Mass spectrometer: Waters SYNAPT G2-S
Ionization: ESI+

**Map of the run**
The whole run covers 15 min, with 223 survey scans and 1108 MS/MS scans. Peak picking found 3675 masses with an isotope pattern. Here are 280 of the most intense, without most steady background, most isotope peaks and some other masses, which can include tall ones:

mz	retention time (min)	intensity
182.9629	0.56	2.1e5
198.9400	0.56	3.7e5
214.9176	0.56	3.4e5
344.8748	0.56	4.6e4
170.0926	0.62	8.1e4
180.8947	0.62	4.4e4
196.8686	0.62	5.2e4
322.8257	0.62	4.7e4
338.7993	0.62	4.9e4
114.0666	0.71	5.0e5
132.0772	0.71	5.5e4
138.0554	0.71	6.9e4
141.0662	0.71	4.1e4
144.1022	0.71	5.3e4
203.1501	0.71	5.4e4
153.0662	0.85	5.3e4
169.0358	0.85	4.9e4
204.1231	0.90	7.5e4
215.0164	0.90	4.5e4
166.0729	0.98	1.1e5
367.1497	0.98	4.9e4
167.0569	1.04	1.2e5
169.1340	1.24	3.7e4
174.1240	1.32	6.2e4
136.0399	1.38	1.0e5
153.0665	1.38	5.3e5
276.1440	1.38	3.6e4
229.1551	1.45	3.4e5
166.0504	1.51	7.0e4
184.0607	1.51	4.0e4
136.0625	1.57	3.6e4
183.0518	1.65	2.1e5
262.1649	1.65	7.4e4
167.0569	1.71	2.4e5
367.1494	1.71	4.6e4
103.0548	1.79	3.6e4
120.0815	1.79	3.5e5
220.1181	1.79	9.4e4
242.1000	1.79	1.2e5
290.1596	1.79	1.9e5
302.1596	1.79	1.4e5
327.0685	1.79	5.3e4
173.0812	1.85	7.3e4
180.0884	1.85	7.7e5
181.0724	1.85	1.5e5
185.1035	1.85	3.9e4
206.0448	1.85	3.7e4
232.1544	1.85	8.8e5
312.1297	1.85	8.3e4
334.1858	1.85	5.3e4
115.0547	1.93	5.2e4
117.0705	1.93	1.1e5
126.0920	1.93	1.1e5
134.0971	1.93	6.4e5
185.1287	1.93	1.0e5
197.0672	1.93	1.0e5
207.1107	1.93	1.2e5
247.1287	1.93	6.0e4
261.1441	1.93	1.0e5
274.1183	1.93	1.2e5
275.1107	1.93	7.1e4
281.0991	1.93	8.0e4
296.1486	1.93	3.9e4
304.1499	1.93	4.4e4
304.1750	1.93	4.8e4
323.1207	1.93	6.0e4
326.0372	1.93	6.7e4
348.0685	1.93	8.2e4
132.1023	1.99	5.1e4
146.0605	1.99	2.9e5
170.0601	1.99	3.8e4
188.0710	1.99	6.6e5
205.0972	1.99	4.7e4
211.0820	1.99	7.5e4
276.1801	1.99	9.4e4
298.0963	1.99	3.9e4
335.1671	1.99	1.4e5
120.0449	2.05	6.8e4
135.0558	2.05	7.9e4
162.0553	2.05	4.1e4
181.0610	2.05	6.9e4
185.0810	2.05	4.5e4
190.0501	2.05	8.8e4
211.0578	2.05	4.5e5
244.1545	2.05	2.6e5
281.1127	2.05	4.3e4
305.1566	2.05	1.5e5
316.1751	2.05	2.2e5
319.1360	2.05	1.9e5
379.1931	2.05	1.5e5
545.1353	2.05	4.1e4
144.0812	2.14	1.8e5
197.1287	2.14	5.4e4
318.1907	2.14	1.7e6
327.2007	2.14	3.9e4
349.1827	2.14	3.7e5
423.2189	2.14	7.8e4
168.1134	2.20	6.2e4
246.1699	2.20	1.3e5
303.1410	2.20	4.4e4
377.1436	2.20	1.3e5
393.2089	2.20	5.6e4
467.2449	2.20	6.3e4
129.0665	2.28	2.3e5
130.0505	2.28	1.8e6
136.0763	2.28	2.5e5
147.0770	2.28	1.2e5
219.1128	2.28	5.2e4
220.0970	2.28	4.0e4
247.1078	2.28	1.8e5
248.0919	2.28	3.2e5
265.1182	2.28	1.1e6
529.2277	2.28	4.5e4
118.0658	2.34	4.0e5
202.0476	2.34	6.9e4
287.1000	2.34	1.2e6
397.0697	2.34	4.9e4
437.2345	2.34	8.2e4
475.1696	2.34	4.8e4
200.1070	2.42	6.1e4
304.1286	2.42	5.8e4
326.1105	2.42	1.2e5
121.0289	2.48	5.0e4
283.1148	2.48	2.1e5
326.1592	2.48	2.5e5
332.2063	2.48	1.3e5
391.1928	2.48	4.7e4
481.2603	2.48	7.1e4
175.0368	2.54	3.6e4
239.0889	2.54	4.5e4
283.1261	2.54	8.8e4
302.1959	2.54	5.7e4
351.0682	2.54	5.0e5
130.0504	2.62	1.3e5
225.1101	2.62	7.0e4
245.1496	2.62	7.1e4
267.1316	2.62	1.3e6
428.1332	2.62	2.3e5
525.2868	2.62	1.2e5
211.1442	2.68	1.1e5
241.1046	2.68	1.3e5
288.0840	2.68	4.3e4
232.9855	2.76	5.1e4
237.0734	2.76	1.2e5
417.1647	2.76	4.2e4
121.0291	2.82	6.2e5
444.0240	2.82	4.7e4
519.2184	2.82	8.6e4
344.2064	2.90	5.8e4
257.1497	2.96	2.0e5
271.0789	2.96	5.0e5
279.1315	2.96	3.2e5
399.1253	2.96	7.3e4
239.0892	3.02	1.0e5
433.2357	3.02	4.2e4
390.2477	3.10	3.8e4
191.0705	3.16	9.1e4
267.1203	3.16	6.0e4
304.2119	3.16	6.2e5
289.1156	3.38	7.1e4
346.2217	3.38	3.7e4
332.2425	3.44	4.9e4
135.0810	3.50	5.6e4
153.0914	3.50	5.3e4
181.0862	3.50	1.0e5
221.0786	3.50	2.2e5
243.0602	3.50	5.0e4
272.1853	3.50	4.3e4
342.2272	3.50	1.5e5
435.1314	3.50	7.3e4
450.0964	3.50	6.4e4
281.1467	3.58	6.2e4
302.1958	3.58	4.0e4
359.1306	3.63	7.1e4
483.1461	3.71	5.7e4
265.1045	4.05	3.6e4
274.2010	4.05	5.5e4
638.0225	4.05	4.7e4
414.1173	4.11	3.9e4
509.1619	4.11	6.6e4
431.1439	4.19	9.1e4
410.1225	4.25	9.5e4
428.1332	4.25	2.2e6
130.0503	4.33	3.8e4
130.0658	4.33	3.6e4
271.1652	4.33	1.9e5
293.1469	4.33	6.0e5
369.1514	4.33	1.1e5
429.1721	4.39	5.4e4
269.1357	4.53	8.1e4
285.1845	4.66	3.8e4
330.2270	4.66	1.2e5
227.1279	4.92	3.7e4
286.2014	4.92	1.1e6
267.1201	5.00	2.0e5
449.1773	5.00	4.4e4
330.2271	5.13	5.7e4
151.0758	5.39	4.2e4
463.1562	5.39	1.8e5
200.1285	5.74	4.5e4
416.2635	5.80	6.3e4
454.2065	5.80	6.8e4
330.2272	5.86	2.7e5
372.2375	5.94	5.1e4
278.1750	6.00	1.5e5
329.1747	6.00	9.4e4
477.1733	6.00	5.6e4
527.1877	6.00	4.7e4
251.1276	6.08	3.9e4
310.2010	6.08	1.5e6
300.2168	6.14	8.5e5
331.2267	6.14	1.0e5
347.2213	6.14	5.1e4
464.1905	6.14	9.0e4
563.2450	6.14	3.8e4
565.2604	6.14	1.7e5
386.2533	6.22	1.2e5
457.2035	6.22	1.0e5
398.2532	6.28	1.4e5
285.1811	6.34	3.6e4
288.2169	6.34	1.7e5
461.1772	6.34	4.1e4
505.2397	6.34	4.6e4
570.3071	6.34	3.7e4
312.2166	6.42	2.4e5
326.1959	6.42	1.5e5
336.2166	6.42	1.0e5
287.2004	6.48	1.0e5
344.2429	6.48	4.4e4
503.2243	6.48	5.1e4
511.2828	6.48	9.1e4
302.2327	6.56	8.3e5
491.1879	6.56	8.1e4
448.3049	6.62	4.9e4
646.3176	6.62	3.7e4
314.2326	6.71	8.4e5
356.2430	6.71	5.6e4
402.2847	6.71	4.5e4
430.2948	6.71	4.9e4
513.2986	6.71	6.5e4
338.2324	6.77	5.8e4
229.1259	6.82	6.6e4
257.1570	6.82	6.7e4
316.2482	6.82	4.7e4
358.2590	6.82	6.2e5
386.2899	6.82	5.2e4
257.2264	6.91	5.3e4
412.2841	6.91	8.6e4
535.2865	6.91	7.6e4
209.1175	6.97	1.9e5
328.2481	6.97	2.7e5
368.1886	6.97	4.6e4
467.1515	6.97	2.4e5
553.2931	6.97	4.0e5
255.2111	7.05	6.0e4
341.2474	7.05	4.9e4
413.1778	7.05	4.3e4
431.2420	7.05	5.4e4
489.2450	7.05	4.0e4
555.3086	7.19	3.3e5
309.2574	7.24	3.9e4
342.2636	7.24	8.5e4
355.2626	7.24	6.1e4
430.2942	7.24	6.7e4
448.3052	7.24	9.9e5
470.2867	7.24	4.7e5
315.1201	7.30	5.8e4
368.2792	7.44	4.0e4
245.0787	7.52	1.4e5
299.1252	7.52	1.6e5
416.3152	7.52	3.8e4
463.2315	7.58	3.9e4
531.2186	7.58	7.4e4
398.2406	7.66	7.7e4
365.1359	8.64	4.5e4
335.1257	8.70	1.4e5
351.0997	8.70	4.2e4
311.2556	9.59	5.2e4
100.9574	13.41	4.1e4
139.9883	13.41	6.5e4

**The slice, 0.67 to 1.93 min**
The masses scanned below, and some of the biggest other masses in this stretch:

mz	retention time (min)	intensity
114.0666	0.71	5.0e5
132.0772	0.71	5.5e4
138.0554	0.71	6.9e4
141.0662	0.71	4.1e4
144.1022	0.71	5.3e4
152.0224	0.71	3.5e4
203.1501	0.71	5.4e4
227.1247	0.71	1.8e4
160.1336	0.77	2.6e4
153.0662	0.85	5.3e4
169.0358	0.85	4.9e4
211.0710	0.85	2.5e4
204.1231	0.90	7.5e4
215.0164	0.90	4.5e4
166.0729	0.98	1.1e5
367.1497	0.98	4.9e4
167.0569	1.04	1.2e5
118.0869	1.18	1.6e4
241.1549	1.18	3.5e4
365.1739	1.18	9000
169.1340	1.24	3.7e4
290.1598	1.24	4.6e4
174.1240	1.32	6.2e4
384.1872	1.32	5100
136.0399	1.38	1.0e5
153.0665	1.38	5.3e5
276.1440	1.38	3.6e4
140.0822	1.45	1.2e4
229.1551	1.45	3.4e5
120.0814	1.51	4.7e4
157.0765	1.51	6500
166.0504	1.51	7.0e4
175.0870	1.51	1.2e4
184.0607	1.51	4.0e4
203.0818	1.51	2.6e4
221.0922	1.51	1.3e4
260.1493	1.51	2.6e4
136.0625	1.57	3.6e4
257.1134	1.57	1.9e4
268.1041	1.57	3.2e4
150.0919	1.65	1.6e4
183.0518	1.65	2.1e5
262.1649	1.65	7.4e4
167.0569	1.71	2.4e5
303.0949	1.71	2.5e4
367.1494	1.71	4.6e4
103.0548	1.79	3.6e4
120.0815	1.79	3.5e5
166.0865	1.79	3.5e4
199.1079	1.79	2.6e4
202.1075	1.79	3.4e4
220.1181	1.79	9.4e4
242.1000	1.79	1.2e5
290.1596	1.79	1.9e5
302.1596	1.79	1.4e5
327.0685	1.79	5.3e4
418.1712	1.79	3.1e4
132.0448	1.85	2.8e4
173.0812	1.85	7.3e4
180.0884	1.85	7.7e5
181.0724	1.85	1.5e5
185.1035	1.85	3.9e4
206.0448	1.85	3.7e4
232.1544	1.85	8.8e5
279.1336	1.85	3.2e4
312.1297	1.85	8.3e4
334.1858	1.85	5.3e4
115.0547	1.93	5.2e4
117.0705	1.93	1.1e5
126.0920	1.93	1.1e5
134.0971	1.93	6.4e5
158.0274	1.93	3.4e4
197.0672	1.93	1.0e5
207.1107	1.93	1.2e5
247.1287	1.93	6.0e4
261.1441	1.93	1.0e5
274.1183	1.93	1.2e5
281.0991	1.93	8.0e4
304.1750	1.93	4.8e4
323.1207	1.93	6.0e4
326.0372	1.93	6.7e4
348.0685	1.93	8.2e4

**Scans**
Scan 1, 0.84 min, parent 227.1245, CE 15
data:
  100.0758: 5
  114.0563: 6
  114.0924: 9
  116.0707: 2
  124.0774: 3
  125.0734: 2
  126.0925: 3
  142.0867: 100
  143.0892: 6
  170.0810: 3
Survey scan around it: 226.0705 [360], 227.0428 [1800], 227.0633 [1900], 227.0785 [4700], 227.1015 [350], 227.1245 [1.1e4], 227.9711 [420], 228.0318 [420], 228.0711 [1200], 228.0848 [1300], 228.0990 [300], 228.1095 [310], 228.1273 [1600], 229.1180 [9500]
No annotation. The spectrum may be mixed.

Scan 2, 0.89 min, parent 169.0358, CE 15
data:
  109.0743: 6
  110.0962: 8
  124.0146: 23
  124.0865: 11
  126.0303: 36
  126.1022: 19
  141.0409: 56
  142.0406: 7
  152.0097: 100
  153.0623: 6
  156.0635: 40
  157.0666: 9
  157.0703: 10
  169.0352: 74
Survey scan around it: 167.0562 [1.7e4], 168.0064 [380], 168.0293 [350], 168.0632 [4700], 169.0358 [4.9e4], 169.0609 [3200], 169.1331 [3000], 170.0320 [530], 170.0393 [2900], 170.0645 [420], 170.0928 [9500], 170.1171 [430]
Ion C5H5N4O3+, likely [M+H]+ of C5H4N4O3; structure open.
Possible structures for C5H4N4O3 [M+H]+ (probability): Uric acid, O=c1[nH]c(=O)c2[nH]c(O)nc2[nH]1 0.41; 2,4-dihydro-1H-pyrazolo[4,3-d]pyrimidine-3,5,7-trione, O=c1[nH]c(=O)c2[nH][nH]c(=O)c2[nH]1 0.09; not listed 0.50
Annotated peaks: 124.0146 C4H2N3O2+ (loss of CH3NO); 126.0303 C4H4N3O2+ (loss of HNCO); 141.0409 C4H5N4O2+ (loss of CO); 169.0352 precursor

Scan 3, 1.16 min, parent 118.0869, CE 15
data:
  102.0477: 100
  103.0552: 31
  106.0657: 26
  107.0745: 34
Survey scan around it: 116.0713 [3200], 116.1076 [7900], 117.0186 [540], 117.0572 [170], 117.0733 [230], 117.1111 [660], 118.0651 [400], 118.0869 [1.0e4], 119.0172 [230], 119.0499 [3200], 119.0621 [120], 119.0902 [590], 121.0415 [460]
Best ion formula, uncertain: C5H12NO2+. Some main peaks are unassigned, so the spectrum may be mixed.

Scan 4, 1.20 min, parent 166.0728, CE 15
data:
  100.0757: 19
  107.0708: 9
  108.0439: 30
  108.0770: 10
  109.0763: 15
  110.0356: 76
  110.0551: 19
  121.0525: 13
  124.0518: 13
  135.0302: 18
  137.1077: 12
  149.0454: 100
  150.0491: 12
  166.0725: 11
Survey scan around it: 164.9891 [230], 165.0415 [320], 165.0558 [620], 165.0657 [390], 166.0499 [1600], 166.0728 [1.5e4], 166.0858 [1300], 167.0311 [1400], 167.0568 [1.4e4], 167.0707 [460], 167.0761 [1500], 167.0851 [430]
Ion C6H8N5O+, likely [M+H]+ of C6H7N5O; structure open.
Possible structures for C6H7N5O [M+H]+ (probability): 1-Methylguanine, Cn1c(N)nc2nc[nH]c2c1=O 0.25; 7-MeG, Cn1cnc2nc(N)nc(O)c21 0.07; 9-Methylguanine, Cn1cnc2c(O)nc(N)nc21 0.03; Cn1c(O)nc(N)c2ncnc1-2 (in silico) 0.03; not listed 0.62
Annotated peaks: 110.0356 C4H4N3O+ (loss of C2H4N2); 124.0518 C5H6N3O+ (loss of CH2N2); 135.0302 C5H3N4O+ (loss of CH5N); 149.0454 C6H5N4O+ (loss of NH3); 166.0725 precursor

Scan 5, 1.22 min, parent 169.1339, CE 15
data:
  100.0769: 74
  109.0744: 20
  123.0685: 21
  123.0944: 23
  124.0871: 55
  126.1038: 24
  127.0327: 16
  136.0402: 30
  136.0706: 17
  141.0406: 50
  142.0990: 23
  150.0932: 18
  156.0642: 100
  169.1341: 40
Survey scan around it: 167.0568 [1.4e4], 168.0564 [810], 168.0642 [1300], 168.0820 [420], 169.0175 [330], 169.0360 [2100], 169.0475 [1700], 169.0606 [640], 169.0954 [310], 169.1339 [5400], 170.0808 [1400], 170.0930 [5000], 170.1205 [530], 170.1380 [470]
Best ion formula, uncertain: C9H17N2O+. This scan alone may not settle the call. Some main peaks are unassigned, so the spectrum may be mixed. The spectrum may be mixed.

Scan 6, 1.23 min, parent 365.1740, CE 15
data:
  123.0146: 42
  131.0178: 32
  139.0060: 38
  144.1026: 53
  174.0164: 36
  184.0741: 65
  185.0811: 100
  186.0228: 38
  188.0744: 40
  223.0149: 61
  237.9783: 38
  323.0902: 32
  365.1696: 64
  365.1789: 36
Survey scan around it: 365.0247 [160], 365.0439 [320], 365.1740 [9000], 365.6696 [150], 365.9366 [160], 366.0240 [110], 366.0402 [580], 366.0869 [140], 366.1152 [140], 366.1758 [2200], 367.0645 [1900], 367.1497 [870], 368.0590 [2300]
Candidate ion formulas, none certain: C15H29N2O6S+, score 0.09.

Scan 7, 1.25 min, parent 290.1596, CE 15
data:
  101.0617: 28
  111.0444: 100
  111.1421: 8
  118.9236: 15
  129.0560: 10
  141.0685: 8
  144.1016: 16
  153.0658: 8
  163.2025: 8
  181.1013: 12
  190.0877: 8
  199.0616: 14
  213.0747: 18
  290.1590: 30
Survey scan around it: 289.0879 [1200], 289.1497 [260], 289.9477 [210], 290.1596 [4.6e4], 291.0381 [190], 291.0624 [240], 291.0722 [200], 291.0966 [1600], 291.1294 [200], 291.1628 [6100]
Best ion formula, uncertain: C13H24NO6+. This spectrum alone may not be enough to confirm it.
Annotated peaks: 111.0444 C6H7O2+; 129.0560 C6H9O3+; 144.1016 C7H14NO2+; 190.0877 C11H12NO2+; 213.0747 C10H13O5+; 290.1590 precursor

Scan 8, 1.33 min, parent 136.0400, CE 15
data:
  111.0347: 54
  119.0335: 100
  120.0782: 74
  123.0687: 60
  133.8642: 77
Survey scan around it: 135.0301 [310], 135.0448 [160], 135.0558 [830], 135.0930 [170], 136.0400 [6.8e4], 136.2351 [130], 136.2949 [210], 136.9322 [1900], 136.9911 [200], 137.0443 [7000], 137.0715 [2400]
Best ion formula, uncertain: C7H6NO2+. This scan alone may not settle the call. Some main peaks are unassigned, so the spectrum may be mixed.

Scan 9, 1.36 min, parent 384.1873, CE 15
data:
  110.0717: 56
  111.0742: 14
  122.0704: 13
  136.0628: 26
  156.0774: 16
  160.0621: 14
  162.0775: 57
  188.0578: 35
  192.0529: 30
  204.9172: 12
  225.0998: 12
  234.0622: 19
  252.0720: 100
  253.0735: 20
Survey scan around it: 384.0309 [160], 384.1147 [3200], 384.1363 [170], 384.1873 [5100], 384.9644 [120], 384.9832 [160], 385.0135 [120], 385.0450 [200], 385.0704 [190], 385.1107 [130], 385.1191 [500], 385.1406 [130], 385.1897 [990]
No annotation.

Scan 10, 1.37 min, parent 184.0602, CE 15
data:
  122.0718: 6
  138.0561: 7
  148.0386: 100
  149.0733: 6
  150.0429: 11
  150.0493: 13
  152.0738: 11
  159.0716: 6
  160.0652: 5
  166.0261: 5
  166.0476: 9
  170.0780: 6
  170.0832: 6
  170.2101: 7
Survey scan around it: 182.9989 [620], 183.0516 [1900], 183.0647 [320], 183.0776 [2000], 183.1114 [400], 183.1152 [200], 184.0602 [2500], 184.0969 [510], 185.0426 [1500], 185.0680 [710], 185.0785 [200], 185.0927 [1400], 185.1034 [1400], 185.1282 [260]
Ion C8H10NO4+, likely [M+H]+ of C8H9NO4; structure open. The spectrum may be mixed.
Annotated peaks: 138.0561 C7H8NO2+ (loss of CH2O2); 148.0386 C8H6NO2+ (loss of 2 H2O)

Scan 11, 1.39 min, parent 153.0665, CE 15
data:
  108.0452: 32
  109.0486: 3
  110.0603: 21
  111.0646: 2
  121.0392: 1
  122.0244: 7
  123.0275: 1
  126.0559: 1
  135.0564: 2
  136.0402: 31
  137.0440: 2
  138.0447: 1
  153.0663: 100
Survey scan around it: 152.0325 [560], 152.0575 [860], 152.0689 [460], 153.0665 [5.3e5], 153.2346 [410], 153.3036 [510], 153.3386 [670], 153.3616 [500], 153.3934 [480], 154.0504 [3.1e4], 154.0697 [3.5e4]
[M+H]+ of C7H8N2O2, probably N1-Methyl-2-pyridone-5-carboxamide, Cn1cc(C(N)=O)ccc1=O. Class: Pyridines and derivatives.
Possible structures for C7H8N2O2 [M+H]+ (probability): N1-Methyl-2-pyridone-5-carboxamide, Cn1cc(C(N)=O)ccc1=O 0.84; not listed 0.16
Annotated peaks: 108.0452 C6H6NO+ (loss of CH3NO); 110.0603 C6H8NO+ (loss of HNCO); 122.0244 C6H4NO2+ (loss of CH5N); 126.0559 C6H8NO2+ (loss of HCN); 135.0564 C7H7N2O+ (loss of H2O); 136.0402 C7H6NO2+ (loss of NH3); 153.0663 precursor

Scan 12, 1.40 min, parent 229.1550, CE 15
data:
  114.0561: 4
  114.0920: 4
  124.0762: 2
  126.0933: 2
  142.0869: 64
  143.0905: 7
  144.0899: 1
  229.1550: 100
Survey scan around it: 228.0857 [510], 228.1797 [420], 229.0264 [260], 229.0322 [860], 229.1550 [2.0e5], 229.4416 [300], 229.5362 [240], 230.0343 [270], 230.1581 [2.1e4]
[M]+ of C11H21N2O3; best candidate, uncertain: Tmap, CC(C(=O)N1CCCC1C(=O)[O-])[N+](C)(C)C.
Possible structures (probability): Tmap, CC(C(=O)N1CCCC1C(=O)[O-])[N+](C)(C)C as [M]+ 0.68; C[N+](C)(C)CCC(=O)N1CCCC1C(=O)O as [M]+ (in silico) 0.03; not listed 0.29
Annotated peaks: 114.0561 C5H8NO2+; 114.0920 C6H12NO+; 142.0869 C7H12NO2+ (loss of C4H9NO); 229.1550 precursor

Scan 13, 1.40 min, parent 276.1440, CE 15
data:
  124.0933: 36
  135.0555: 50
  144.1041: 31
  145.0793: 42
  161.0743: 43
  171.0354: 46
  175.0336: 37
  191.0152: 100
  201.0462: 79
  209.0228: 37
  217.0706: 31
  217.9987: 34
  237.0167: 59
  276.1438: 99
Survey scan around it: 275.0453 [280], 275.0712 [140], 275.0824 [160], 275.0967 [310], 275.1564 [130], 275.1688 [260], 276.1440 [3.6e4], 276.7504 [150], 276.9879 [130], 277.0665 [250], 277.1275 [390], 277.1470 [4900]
Mass differences fit C3H9N to 217.0706.

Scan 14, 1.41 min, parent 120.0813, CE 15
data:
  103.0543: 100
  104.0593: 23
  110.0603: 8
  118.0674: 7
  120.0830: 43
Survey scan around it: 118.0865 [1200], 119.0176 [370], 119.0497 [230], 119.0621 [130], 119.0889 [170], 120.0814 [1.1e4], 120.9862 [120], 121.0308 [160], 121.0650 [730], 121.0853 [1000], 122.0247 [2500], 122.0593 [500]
Composition C8H10N+; not identified further. This scan alone may not settle the call.
Annotated peaks: 103.0543 C8H7+ (loss of NH3)

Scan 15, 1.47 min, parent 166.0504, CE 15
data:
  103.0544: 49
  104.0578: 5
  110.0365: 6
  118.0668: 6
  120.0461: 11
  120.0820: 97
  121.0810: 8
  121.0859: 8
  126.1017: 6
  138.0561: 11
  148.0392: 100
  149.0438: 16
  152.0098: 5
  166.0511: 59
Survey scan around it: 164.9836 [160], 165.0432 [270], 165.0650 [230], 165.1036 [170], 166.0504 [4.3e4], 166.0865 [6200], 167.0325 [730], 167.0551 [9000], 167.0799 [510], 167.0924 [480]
Composition C8H8NO3+; not identified further.

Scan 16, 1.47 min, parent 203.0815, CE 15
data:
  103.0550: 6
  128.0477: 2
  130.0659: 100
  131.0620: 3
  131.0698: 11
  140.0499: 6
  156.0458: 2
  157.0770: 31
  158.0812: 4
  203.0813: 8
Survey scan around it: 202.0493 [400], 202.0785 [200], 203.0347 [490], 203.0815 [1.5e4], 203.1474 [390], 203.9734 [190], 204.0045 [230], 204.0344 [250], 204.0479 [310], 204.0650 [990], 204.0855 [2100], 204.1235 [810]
Ion C11H11N2O2+, likely [M+H]+ of C11H10N2O2; structure open.
Possible structures for C11H10N2O2 [M+H]+ (probability): Imino-tryptophan, N=C(Cc1c[nH]c2ccccc12)C(=O)O 0.10; 2-(1H-1,4-benzodiazepin-3-yl)acetic acid, O=C(O)CC1=CNc2ccccc2C=N1 0.03; not listed 0.87
Annotated peaks: 103.0550 C8H7+; 130.0659 C9H8N+ (loss of C2H3NO2); 140.0499 C10H6N+ (loss of CH5NO2); 157.0770 C10H9N2+ (loss of CH2O2); 203.0813 precursor

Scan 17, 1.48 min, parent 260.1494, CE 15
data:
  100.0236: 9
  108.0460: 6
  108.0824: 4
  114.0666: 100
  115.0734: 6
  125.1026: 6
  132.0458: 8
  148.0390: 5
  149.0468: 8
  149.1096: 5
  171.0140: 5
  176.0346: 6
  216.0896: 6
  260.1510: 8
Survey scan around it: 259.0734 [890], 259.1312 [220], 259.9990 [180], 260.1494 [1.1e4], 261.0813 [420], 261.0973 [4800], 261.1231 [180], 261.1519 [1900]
Candidate ion formulas, none certain: C12H22NO5+, score 0.17.

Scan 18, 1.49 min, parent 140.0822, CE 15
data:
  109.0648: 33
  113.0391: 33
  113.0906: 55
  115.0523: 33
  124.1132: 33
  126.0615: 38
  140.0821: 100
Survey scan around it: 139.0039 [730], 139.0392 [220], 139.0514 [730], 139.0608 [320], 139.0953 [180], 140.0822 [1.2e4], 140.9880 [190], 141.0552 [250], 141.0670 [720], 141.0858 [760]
Best ion formula, uncertain: C6H10N3O+. This scan alone may not settle the call.

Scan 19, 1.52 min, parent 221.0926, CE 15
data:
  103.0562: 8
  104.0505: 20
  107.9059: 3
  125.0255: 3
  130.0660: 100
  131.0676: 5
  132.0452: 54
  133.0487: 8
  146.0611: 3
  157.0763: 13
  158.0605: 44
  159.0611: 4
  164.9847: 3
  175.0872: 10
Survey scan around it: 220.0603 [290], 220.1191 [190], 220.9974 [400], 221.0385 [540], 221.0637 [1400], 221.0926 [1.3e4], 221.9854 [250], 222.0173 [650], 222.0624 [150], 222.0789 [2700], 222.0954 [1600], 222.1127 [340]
[M+H]+ of C11H12N2O3; best candidate, uncertain: Oxindolylalanine, NC(CC1C(=O)Nc2ccccc21)C(=O)O.
Possible structures for C11H12N2O3 [M+H]+ (probability): Oxindolylalanine, NC(CC1C(=O)Nc2ccccc21)C(=O)O 0.53; 2-amino-3-(3-hydroxyindol-3-yl)propanoic acid, NC(CC1(O)C=Nc2ccccc21)C(=O)O 0.03; NC1CC2(O)C(O)c3ccccc3N2C1=O (in silico) 0.03; not listed 0.41
Annotated peaks: 104.0505 C7H6N+; 130.0660 C9H8N+ (loss of C2H5NO3); 132.0452 C8H6NO+ (loss of C3H7NO2); 157.0763 C10H9N2+ (loss of CH2O2 + H2O); 158.0605 C10H8NO+ (loss of CH5NO2); 175.0872 C10H11N2O+ (loss of CH2O2)

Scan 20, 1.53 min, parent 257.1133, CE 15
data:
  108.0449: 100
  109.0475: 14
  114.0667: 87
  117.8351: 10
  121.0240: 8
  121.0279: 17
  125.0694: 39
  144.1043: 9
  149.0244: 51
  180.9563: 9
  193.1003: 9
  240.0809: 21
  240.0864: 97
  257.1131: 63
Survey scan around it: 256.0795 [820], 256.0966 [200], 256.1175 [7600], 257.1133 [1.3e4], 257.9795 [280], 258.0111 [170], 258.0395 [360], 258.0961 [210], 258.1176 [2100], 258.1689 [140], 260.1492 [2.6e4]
Best ion formula, uncertain: C11H17N2O5+.
Possible structures for C11H16N2O5 [M+H]+ (probability): 1-(beta-Ribofuranosyl)-1,4-dihydronicotinamide, NC(=O)C1=CN(C2OC(CO)C(O)C2O)C=CC1 0.38; NC(=O)C1=CC=CN(C2OC(CO)C(O)C2O)C1 0.06; NC(=O)C1=CN(C2OC(CO)C(O)C2O)CC=C1 0.05; not listed 0.51
Annotated peaks: 108.0449 C6H6NO+; 121.0240 C2H5N2O4+; 121.0279 C7H5O2+; 149.0244 C8H5O3+; 240.0864 C11H14NO5+ (loss of NH3); 257.1131 precursor

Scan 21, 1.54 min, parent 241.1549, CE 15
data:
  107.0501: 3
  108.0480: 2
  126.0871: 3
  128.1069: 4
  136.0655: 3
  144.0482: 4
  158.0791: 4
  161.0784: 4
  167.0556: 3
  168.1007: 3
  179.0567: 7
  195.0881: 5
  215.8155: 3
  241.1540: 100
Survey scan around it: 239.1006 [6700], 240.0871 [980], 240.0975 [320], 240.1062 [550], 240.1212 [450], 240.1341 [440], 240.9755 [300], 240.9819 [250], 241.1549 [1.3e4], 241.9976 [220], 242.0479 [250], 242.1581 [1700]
Best ion formula, uncertain: C12H21N2O3+. This scan alone may not settle the call.

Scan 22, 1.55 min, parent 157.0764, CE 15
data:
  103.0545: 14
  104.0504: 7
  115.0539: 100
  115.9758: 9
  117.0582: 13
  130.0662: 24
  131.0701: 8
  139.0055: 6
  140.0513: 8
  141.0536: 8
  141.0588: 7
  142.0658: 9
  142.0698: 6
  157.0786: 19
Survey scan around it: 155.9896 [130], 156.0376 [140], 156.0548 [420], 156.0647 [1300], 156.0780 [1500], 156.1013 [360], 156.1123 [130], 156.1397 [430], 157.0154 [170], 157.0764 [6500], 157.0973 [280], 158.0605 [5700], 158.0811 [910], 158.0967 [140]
Appears at about the same time as scan 19, which has this ion among its fragments, so it may be a piece formed before the scan. Without that clue: Composition C10H9N2+; not identified further. May be an in-source fragment.
Annotated peaks: 103.0545 C8H7+ (loss of C2H2N2); 104.0504 C7H6N+ (loss of C3H3N); 115.0539 C9H7+ (loss of CH2N2); 130.0662 C9H8N+ (loss of HCN)

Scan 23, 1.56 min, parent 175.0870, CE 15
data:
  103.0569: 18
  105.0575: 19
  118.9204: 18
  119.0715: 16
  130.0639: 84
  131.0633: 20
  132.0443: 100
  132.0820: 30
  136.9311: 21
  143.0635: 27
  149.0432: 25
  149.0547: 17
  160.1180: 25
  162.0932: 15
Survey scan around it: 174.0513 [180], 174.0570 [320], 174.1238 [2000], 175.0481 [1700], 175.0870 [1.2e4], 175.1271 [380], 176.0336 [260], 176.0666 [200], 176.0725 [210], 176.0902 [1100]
Ion C10H11N2O+, likely [M+H]+ of C10H10N2O; structure open. This scan alone may not settle the call.
Annotated peaks: 130.0639 C9H8N+ (loss of CH3NO); 132.0443 C8H6NO+ (loss of C2H5N); 132.0820 C9H10N+ (loss of HNCO)

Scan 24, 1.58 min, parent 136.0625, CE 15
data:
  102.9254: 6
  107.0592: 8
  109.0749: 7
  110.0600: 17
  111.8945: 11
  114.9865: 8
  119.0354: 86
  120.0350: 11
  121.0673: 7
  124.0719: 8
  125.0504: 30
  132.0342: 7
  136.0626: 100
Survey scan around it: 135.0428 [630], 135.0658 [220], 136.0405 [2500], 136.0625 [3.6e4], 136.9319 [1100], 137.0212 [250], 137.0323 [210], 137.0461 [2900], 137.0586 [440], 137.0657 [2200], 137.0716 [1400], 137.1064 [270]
Composition C5H6N5+; not identified further. This scan alone may not settle the call.
Annotated peaks: 119.0354 C5H3N4+ (loss of NH3); 136.0626 precursor

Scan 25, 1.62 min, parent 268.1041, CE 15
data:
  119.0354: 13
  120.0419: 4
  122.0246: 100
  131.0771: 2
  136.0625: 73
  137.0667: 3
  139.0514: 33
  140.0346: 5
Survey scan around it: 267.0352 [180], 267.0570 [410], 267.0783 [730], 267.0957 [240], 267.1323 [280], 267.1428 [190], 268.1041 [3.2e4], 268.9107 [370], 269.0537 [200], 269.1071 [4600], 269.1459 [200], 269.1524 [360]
[M+H]+ of C10H13N5O4; a weak lead is Adenosine, Nc1ncnc2c1ncn2C1OC(CO)C(O)C1O or something close to it. Class: Purine nucleosides.
Possible structures for C10H13N5O4 [M+H]+ (probability): Adenosine, Nc1ncnc2c1ncn2C1OC(CO)C(O)C1O 0.37; Nc1nncc2c1ncn2C1(O)C(O)COC1CO 0.20; 4-(6-aminopurin-9-yl)-2-(hydroxymethyl)oxolane-3,4-diol, Nc1ncnc2c1ncn2C1(O)COC(CO)C1O 0.04; not listed 0.39
Annotated peaks: 122.0246 C6H4NO2+; 136.0625 C5H6N5+; 139.0514 C6H7N2O2+; 140.0346 C6H6NO3+

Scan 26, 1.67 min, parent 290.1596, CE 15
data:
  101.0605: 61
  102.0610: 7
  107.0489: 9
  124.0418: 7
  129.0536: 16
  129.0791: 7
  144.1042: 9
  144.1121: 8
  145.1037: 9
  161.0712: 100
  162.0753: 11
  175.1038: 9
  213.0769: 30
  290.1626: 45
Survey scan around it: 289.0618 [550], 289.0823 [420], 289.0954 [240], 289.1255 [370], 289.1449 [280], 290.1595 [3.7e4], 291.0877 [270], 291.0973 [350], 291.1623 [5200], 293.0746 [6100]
Best ion formula, uncertain: C13H24NO6+. This scan alone may not settle the call.

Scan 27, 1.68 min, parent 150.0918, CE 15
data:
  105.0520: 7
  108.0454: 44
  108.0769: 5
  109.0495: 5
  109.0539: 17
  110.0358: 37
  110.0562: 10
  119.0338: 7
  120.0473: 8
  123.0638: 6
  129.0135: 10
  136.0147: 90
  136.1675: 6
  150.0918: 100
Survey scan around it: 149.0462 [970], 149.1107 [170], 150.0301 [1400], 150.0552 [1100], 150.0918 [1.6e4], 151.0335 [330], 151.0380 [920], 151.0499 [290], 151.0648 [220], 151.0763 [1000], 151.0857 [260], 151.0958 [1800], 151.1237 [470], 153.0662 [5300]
Composition C9H12NO+; not identified further. This scan alone may not settle the call. Some main peaks are unassigned, so the spectrum may be mixed.

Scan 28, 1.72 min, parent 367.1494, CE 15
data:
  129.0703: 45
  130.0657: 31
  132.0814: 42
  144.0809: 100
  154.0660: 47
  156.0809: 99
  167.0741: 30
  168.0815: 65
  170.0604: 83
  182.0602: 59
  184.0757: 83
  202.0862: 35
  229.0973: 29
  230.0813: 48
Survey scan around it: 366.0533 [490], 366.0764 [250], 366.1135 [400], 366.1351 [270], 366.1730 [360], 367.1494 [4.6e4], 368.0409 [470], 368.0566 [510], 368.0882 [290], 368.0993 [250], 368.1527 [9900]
The ion at 184.0757 would be the monomer if this is a proton-bound dimer. Fragments with one fitting formula: 156.0809 C11H10N+, 144.0809 C10H10N+, 132.0814 C9H10N+, 130.0657 C9H8N+, 129.0703 C10H9+. Candidate ion formulas, none certain: C17H23N2O7+, score 0.27.

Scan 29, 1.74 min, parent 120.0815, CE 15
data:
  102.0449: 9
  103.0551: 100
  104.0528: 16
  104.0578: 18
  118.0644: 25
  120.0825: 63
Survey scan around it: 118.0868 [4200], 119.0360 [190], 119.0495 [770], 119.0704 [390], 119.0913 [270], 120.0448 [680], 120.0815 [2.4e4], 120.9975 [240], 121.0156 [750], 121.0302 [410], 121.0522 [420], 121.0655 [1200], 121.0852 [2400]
Mass differences fit NH3 to 103.0551. Fragments with one fitting formula: 103.0551 C8H7+. Candidate ion formulas, none certain: C8H10N+, score 0.69.

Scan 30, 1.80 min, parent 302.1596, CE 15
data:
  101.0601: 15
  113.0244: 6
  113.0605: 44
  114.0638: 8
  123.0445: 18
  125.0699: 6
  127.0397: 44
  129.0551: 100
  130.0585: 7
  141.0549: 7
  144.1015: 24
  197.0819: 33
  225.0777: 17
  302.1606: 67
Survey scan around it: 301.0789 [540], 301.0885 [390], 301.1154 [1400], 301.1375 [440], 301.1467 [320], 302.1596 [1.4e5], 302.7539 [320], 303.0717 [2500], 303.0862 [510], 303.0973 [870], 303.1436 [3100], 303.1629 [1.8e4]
Ion C14H24NO6+, likely [M+H]+ of C14H23NO6; structure open.
Annotated peaks: 101.0601 C5H9O2+; 113.0244 C5H5O3+; 113.0605 C6H9O2+; 123.0445 C7H7O2+; 127.0397 C6H7O3+; 129.0551 C6H9O3+; 141.0549 C7H9O3+; 144.1015 C7H14NO2+; 197.0819 C10H13O4+; 225.0777 C11H13O5+; 302.1606 precursor

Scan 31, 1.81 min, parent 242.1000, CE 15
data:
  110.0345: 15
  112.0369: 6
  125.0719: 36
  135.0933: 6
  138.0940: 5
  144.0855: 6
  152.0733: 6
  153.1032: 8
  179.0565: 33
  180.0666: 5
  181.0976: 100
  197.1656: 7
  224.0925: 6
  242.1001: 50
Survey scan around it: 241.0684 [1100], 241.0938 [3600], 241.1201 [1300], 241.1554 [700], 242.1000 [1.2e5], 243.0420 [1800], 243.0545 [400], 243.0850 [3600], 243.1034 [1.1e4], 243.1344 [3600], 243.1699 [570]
Composition C9H17NNaO5+; not identified further. Another ion of the same compound would help confirm this. Some main peaks are unassigned, so the spectrum may be mixed.

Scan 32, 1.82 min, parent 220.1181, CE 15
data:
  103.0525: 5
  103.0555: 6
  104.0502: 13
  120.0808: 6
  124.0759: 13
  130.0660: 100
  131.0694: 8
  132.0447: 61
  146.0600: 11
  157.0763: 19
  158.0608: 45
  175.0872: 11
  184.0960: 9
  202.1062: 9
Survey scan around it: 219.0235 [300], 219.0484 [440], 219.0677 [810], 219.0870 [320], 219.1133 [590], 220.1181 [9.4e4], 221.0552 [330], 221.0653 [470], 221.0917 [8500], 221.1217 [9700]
[M+H]+ of C9H17NO5, probably pantothenic acid, CC(C)(CO)C(O)C(=O)NCCC(=O)O.
Possible structures for C9H17NO5 [M+H]+ (probability): pantothenic acid, CC(C)(CO)C(O)C(=O)NCCC(=O)O 0.78; 3-[(2,4-dihydroxy-4-methylpentanoyl)amino]propanoic acid, CC(C)(O)CC(O)C(=O)NCCC(=O)O 0.03; not listed 0.19
Annotated peaks: 103.0555 C8H7+; 104.0502 C7H6N+; 120.0808 C8H10N+; 124.0759 C7H10NO+; 130.0660 C9H8N+; 132.0447 C8H6NO+; 184.0960 C9H14NO3+ (loss of 2 H2O); 202.1062 C9H16NO4+ (loss of H2O)

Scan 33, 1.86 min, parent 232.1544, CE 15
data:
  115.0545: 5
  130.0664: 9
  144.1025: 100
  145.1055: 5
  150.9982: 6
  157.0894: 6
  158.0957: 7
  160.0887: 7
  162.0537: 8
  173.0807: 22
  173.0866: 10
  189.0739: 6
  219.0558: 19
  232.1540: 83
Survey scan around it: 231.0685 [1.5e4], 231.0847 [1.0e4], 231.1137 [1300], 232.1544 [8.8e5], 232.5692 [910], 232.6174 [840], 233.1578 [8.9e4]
Best ion formula, uncertain: C11H22NO4+.
Annotated peaks: 115.0545 C9H7+; 130.0664 C9H8N+; 144.1025 C7H14NO2+ (loss of C4H8O2); 173.0807 C8H13O4+ (loss of C3H9N); 232.1540 precursor

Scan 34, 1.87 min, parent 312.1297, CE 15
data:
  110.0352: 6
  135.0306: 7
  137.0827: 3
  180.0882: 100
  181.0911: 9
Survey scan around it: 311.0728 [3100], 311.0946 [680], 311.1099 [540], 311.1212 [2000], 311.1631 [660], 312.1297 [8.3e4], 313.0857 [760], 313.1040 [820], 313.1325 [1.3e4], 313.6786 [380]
[M+H]+ of C12H17N5O5, probably N2,N2-Dimethylguanosine, CN(C)c1nc2c(ncn2C2OC(CO)C(O)C2O)c(=O)[nH]1.
Possible structures for C12H17N5O5 [M+H]+ (probability): N2,N2-Dimethylguanosine, CN(C)c1nc2c(ncn2C2OC(CO)C(O)C2O)c(=O)[nH]1 0.88; not listed 0.12
Annotated peaks: 110.0352 C4H4N3O+; 135.0306 C5H3N4O+; 180.0882 C7H10N5O+ (*n1cnc2c(=O)[nH]c(N(C)C)nc21)

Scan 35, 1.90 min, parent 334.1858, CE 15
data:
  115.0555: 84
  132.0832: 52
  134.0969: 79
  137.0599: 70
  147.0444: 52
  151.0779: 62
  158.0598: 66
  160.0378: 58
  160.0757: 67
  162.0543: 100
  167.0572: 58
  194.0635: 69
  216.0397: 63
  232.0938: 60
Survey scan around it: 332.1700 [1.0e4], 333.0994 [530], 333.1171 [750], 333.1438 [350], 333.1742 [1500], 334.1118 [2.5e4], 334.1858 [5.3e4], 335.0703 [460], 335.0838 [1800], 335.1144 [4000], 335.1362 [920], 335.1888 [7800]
Best ion formula, uncertain: C15H28NO7+. Another ion of the same compound would help confirm this.

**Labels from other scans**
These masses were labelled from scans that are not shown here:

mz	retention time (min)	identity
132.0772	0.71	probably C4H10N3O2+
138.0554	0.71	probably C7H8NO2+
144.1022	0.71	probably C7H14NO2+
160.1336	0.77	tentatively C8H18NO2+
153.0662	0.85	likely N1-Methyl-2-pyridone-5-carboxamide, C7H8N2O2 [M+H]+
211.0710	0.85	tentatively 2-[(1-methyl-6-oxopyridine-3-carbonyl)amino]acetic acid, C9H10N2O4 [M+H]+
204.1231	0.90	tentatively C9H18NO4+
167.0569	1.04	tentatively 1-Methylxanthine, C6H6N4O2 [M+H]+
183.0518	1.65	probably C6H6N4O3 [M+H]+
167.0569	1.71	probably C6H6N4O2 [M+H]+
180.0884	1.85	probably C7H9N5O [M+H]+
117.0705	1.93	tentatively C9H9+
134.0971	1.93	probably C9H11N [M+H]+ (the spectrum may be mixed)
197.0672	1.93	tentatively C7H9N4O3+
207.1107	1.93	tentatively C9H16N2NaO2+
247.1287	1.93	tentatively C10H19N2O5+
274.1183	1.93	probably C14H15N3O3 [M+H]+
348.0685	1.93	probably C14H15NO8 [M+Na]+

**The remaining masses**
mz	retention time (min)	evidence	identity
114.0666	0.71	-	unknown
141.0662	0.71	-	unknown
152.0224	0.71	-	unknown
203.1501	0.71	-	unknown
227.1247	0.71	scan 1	unknown
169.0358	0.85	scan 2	probably C5H4N4O3 [M+H]+
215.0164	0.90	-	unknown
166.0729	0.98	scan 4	probably C6H7N5O [M+H]+
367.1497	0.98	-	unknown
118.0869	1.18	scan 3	tentatively C5H12NO2+ (the spectrum may be mixed)
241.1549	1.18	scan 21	tentatively C12H21N2O3+
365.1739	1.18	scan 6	unknown
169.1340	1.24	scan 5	tentatively C9H17N2O+ (the spectrum may be mixed)
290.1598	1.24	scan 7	tentatively C13H24NO6+
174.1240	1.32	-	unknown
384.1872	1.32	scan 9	unknown
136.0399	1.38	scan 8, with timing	probably [M+H-NH3]+ of the molecule that gives 153.0665 (likely N1-Methyl-2-pyridone-5-carboxamide)
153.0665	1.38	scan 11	likely N1-Methyl-2-pyridone-5-carboxamide, C7H8N2O2 [M+H]+
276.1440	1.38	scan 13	unknown
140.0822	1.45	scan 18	tentatively C6H10N3O+
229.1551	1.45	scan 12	tentatively Tmap, C11H21N2O3 [M]+
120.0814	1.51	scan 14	probably C8H10N+
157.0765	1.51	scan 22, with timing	C10H9N2+, probably an in-source fragment of the molecule that gives 221.0922 (tentatively Oxindolylalanine)
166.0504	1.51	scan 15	probably C8H8NO3+
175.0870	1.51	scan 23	probably C10H10N2O [M+H]+
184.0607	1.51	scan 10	probably C8H9NO4 [M+H]+ (the spectrum may be mixed)
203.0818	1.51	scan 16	probably C11H10N2O2 [M+H]+
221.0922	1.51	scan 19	tentatively Oxindolylalanine, C11H12N2O3 [M+H]+
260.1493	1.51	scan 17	unknown
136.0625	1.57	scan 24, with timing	C5H6N5+, probably an in-source fragment of the molecule that gives 268.1041 (tentatively Adenosine or an isomer)
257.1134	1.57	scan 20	tentatively C11H17N2O5+
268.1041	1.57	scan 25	tentatively Adenosine or an isomer, C10H13N5O4 [M+H]+
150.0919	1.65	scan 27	probably C9H12NO+ (the spectrum may be mixed)
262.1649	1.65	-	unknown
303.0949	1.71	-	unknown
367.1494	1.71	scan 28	unknown
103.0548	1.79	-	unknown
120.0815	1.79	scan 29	unknown
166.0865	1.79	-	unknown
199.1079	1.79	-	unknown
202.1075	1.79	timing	probably [M+H-H2O]+ of the molecule that gives 220.1181 (likely pantothenic acid)
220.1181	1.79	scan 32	likely pantothenic acid, C9H17NO5 [M+H]+
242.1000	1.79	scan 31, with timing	probably [M+Na]+ of the molecule that gives 220.1181 (likely pantothenic acid)
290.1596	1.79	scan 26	tentatively C13H24NO6+
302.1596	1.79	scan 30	probably C14H23NO6 [M+H]+
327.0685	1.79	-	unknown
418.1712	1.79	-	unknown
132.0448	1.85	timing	probably an in-source fragment of the molecule that gives 220.1181 (likely pantothenic acid)
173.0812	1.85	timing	probably an in-source fragment of the molecule that gives 232.1544 (tentatively C11H22NO4+)
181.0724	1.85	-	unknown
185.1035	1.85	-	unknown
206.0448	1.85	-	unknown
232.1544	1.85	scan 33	tentatively C11H22NO4+
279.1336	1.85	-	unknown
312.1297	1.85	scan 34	likely N2,N2-Dimethylguanosine, C12H17N5O5 [M+H]+
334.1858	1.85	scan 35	tentatively C15H28NO7+
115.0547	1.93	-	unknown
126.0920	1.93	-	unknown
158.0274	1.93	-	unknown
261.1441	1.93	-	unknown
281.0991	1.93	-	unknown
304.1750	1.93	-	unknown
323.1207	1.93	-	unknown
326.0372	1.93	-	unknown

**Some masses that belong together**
- At 1.38 min, 2 masses probably come from one molecule, likely N1-Methyl-2-pyridone-5-carboxamide (C7H8N2O2): 153.0665 [M+H]+ and 136.0399 [M+H-NH3]+.
- At 1.51 min, 2 masses probably come from one molecule, tentatively Oxindolylalanine (C11H12N2O3): 221.0922 [M+H]+ and 157.0765 fragment.
- At 1.57 min, 2 masses probably come from one molecule, tentatively Adenosine or an isomer (C10H13N5O4): 268.1041 [M+H]+ and 136.0625 fragment.
- At 1.79 min, 4 masses probably come from one molecule, likely pantothenic acid (C9H17NO5): 220.1181 [M+H]+, 242.1000 [M+Na]+, 202.1075 [M+H-H2O]+ and 132.0448 fragment.